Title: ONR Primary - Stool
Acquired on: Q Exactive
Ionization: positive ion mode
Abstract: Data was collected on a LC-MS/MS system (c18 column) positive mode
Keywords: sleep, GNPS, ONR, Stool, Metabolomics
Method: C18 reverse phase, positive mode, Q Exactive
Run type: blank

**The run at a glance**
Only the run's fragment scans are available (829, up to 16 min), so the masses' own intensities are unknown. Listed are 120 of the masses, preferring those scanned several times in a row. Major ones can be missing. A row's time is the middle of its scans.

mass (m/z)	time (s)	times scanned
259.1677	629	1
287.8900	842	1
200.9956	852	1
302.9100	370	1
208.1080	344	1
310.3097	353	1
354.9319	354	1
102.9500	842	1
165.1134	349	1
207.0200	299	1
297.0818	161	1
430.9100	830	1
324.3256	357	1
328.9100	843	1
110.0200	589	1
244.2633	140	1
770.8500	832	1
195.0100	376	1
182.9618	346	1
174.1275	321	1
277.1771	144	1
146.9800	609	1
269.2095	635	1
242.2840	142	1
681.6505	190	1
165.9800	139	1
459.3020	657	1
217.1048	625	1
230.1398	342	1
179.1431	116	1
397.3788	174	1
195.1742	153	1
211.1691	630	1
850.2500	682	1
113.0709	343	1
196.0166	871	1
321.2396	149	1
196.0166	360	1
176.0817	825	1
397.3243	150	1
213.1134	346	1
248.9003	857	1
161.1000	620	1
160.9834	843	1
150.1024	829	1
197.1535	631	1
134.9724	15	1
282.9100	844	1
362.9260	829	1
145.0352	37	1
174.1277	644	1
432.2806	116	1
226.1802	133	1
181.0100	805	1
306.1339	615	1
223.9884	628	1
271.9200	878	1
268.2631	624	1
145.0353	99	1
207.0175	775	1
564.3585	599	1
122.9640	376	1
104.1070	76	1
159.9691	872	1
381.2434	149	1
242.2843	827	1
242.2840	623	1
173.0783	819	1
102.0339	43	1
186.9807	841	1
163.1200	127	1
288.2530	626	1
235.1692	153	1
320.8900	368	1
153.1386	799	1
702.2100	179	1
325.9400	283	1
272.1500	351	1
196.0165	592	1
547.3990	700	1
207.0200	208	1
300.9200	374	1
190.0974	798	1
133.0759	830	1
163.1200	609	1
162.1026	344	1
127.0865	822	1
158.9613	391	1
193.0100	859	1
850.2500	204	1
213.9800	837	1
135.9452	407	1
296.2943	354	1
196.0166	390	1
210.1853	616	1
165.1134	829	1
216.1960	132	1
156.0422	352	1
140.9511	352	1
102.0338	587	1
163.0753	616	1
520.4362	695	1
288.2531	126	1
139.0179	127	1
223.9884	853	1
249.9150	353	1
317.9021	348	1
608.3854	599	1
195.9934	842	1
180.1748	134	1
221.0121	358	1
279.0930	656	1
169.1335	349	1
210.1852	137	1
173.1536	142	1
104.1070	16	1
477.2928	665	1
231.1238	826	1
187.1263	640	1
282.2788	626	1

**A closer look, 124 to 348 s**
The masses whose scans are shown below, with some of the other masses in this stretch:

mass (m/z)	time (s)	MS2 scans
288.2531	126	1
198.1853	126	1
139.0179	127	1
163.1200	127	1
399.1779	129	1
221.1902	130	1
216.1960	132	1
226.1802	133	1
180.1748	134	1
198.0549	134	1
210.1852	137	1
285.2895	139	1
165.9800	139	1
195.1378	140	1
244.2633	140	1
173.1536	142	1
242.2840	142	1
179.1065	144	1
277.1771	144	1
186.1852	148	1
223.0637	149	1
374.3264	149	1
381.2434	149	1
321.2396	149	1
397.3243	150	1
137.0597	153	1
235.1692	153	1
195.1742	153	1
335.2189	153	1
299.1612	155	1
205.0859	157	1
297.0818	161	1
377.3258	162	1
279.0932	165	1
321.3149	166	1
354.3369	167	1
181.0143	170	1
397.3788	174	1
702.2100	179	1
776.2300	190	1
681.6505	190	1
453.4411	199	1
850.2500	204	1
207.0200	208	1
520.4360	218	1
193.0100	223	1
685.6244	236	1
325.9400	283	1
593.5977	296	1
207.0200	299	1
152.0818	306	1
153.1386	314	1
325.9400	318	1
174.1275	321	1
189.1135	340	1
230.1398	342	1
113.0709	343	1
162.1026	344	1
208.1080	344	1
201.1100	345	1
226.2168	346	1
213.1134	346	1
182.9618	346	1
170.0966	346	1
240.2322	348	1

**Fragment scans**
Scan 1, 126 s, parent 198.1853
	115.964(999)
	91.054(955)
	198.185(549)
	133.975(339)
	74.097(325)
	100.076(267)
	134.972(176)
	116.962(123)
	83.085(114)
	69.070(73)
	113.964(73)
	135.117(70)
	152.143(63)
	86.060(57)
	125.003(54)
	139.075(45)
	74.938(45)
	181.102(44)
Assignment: Ion formula probably C12H24NO+. Confidence 0.90.
Fragment ions:
69.070: C5H9+
74.097: C4H12N+
83.085: C6H11+
86.060: C4H8NO+
91.054: C7H7+
100.076: C5H10NO+ (C7H14 lost)
135.117: C10H15+
152.143: C10H18N+ (C2H6O lost)
198.185: precursor

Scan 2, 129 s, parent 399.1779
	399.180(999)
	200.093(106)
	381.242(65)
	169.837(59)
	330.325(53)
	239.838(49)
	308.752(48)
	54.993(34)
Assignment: The ion is C21H28NaO6+. This ion alone may not settle the call.

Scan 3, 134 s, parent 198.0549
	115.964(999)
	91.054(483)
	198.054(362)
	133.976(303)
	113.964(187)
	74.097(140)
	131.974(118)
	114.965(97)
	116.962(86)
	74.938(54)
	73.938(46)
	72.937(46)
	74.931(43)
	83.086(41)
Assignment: No confident match or formula.

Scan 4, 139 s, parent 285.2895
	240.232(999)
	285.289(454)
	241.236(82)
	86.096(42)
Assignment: C17H37N2O+; most likely C17H36N2O as [M+H]+. No structure assigned. Confidence 0.84.
Fragment ions:
86.096: C5H12N+
240.232: C15H30NO+ (C2H7N lost)
285.289: precursor
Structure candidates for C17H36N2O [M+H]+, most likely first:
N-[3-(Dimethylamino)propyl]dodecanamide, CCCCCCCCCCCC(=O)NCCCN(C)C: 48%
N-[3-(ethylamino)propyl]dodecanamide, CCCCCCCCCCCC(=O)NCCCNCC: 8%
N-[2-(dimethylamino)ethyl]tridecanamide, CCCCCCCCCCCCC(=O)NCCN(C)C: 6%
other: 38%

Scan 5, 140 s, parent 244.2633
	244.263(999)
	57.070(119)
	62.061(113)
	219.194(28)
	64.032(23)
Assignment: C15H34NO+; most likely C15H33NO as [M+H]+. No structure assigned. Confidence 0.84.
Fragment ions:
57.070: C4H9+
62.061: C2H8NO+
244.263: precursor
Structure candidates for C15H33NO [M+H]+, most likely first:
laurixamine, CCCCCCCCCCCCOCCCN: 32%
2-(11-methyldodecoxy)ethanamine, CC(C)CCCCCCCCCCOCCN: 5%
2-tridecoxyethanamine, CCCCCCCCCCCCCOCCN: 4%
other: 59%

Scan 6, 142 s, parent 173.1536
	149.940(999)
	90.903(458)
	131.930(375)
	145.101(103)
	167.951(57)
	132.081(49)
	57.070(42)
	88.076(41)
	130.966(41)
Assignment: Ion formula probably C10H21O2+. The call may need more than this one scan. Much of the strong signal is not assigned to this ion.

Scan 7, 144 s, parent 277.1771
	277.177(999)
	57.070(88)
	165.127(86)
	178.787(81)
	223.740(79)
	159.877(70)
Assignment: Ion formula probably C15H26NaO3+.

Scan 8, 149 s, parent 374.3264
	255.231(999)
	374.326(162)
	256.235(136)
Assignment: Ion formula probably C21H44NO4+. Confidence 0.71.
Fragment ions:
255.231: C16H31O2+
374.326: precursor

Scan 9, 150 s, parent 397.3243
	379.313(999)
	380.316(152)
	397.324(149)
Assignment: Losses from the precursor: H2O to 379.313. Formula candidates: C23H45N2OS+, score 0.17.

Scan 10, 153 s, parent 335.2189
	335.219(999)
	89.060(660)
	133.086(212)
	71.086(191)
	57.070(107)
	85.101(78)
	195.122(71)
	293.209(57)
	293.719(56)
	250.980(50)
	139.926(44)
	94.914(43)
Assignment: Ion formula probably C18H32NaO4+. Confidence 0.51.
Fragment ions:
57.070: C4H9+
71.086: C5H11+
85.101: C6H13+
293.209: C16H30NaO3+ (C2H2O lost)
335.219: precursor

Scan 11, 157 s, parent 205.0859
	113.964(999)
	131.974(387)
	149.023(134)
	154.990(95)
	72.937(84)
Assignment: Ion formula probably C12H13O3+. The call may need more than this one scan. Much of the strong signal is not assigned to this ion.

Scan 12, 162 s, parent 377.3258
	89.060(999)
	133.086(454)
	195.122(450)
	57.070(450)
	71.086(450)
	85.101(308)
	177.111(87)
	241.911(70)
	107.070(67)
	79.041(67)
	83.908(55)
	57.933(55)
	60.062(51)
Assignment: Tentatively 2-[2-[2-(2-tridecoxyethoxy)ethoxy]ethoxy]ethanol, CCCCCCCCCCCCCOCCOCCOCCOCCO or a related isomer (C21H44O5, [M+H]+). Confidence 0.52. Class: Organooxygen compounds.
Fragment ions:
57.070: C4H9+
71.086: C5H11+
85.101: C6H13+
107.070: C4H11O3+
195.122: C8H19O5+
Structure candidates for C21H44O5 [M+H]+, most likely first:
2-[2-[2-(2-tridecoxyethoxy)ethoxy]ethoxy]ethanol, CCCCCCCCCCCCCOCCOCCOCCOCCO: 47%
other: 53%

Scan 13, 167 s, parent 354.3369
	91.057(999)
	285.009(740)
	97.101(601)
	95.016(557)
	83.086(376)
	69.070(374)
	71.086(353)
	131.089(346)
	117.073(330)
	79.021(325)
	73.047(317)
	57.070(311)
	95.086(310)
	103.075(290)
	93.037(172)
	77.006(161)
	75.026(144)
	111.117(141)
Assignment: Ion formula probably C22H44NO2+. The call may need more than this one scan. Much of the strong signal is not assigned to this ion.

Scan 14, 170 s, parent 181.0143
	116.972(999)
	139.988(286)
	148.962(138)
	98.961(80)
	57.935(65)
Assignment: Reads as inorganic or metal-containing ion. Confidence 0.80.

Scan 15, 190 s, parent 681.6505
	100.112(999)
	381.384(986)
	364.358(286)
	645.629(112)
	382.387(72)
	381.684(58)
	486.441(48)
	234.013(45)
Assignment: Tentatively CCCCCCC(O)CCCCCCCCCCC(=O)NCCCCCCNC(=O)CCCCCCCCCCC(O)CCCCCC or a related isomer (C42H84N2O4, [M+H]+). Confidence 0.57. Class: Fatty Acyls.
Fragment ions:
100.112: C6H14N+
364.358: C24H46NO+
381.384: C24H49N2O+
645.629: C42H81N2O2+ (2 H2O lost)

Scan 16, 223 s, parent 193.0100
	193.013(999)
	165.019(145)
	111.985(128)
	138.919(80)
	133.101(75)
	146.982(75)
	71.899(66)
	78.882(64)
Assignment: Reads as inorganic or metal-containing ion. Confidence 0.65.

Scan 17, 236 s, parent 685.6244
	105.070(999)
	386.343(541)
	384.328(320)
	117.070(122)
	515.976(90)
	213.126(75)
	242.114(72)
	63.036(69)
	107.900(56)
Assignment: C44H81N2O3+; most likely C44H80N2O3 as [M+H]+. No structure assigned. Confidence 0.79. Class: Fatty Acyls.
Fragment ions:
105.070: C8H9+
117.070: C9H9+
386.343: C26H44NO+

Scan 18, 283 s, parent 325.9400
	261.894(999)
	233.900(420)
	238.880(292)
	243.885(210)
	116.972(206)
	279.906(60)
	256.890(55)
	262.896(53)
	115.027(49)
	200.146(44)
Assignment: Reads as inorganic or metal-containing ion. Confidence 0.80.

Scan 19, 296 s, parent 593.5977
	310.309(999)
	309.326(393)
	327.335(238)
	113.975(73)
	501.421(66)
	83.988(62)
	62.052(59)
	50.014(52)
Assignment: Tentatively CCCCCCCCCCCCCCCCCC(=O)NCCNC(=O)CCCCCCCCCCCCCCCCC or a related isomer (C38H76N2O2, [M+H]+). Confidence 0.52. Class: Fatty Acyls.
Fragment ions:
309.326: C20H41N2+
310.309: C20H40NO+
Structure candidates for C38H76N2O2 [M+H]+, most likely first:
CCCCCCCCCCCCCCCCCC(=O)NCCNC(=O)CCCCCCCCCCCCCCCCC: 43%
other: 57%

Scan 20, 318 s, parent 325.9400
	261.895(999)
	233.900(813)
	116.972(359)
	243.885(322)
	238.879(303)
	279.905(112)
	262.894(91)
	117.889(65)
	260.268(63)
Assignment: Reads as inorganic or metal-containing ion. Confidence 0.80.

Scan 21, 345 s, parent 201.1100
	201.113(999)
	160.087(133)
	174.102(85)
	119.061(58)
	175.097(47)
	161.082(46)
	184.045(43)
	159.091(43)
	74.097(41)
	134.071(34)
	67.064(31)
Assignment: Unassigned.

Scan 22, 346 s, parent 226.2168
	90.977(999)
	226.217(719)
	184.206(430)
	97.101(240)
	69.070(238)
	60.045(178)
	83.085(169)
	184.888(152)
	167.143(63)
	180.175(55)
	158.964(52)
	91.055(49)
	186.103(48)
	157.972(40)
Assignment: Ion formula probably C14H28NO+. Confidence 0.57.
Fragment ions:
60.045: C2H6NO+
69.070: C5H9+
83.085: C6H11+
91.055: C7H7+
97.101: C7H13+
167.143: C11H19O+ (C3H9N lost)
180.175: C12H22N+ (C2H6O lost)
184.206: C12H26N+ (C2H2O lost)
226.217: precursor

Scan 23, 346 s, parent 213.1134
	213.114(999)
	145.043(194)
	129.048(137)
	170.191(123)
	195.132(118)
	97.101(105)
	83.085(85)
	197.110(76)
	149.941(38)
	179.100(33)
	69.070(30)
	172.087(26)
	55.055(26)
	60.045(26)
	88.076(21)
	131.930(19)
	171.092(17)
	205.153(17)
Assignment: Ion formula probably C12H13N4+. This ion alone may not settle the call.

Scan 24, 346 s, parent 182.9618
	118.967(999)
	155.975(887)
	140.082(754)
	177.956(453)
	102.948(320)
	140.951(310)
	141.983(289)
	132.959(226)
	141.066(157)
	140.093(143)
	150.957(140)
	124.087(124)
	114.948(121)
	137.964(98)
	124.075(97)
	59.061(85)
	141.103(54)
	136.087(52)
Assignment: Reads as inorganic or metal-containing ion. A better scan would help confirm this. Confidence 0.78.

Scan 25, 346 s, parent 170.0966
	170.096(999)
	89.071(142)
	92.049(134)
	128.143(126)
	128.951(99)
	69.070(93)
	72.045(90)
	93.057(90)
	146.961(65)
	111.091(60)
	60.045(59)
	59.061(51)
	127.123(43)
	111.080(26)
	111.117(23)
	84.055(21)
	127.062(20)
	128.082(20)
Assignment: The ion is C12H12N+.

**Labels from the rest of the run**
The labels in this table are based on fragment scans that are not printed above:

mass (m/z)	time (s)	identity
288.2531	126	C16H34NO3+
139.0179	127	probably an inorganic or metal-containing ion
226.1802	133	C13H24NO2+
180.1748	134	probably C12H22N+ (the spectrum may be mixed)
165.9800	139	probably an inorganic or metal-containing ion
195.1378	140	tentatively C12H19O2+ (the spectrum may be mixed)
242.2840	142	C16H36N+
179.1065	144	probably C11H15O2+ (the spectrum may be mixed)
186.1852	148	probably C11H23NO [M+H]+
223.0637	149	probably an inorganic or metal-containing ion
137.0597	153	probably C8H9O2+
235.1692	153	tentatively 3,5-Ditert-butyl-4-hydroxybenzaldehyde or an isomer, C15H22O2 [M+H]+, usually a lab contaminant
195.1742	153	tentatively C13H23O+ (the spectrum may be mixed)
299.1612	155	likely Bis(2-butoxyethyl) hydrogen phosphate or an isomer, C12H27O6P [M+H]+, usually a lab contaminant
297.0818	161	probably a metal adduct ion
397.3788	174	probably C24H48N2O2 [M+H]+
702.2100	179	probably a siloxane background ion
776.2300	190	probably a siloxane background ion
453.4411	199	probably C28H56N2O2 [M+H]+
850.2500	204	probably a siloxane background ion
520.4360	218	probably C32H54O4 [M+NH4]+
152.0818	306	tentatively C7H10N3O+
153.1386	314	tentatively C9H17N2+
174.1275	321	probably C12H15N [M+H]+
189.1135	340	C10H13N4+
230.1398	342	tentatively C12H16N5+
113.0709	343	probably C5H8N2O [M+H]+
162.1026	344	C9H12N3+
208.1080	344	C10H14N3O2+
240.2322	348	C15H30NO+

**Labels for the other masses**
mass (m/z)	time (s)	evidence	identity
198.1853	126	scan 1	tentatively C12H24NO+
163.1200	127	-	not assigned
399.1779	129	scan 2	probably C21H28NaO6+
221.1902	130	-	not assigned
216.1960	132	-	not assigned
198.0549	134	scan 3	not assigned
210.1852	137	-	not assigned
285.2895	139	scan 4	probably C17H36N2O [M+H]+
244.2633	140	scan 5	probably C15H33NO [M+H]+
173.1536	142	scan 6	tentatively C10H21O2+ (the spectrum may be mixed)
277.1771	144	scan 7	tentatively C15H26NaO3+
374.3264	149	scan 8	tentatively C21H44NO4+
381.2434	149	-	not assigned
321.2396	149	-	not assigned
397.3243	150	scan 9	not assigned
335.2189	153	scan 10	tentatively C18H32NaO4+
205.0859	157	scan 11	tentatively C12H13O3+ (the spectrum may be mixed)
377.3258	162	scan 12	tentatively 2-[2-[2-(2-tridecoxyethoxy)ethoxy]ethoxy]ethanol or an isomer, C21H44O5 [M+H]+, usually a lab contaminant
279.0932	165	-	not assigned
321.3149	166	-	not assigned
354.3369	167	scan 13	tentatively C22H44NO2+ (the spectrum may be mixed)
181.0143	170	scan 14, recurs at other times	probably an inorganic or metal-containing ion (perhaps background, or a peak's tail)
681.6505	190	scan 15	tentatively CCCCCCC(O)CCCCCCCCCCC(=O)NCCCCCCNC(=O)CCCCCCCCCCC(O)CCCCCC or an isomer, C42H84N2O4 [M+H]+, usually a lab contaminant
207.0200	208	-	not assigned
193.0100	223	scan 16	probably an inorganic or metal-containing ion
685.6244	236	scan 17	probably C44H80N2O3 [M+H]+
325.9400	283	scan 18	probably an inorganic or metal-containing ion
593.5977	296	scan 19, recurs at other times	tentatively CCCCCCCCCCCCCCCCCC(=O)NCCNC(=O)CCCCCCCCCCCCCCCCC or an isomer, C38H76N2O2 [M+H]+, usually a lab contaminant (perhaps background, or a peak's tail)
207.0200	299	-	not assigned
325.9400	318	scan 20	probably an inorganic or metal-containing ion
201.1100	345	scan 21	not assigned
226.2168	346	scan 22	tentatively C14H28NO+
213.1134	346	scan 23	tentatively C12H13N4+
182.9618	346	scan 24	probably an inorganic or metal-containing ion
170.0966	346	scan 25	probably C12H12N+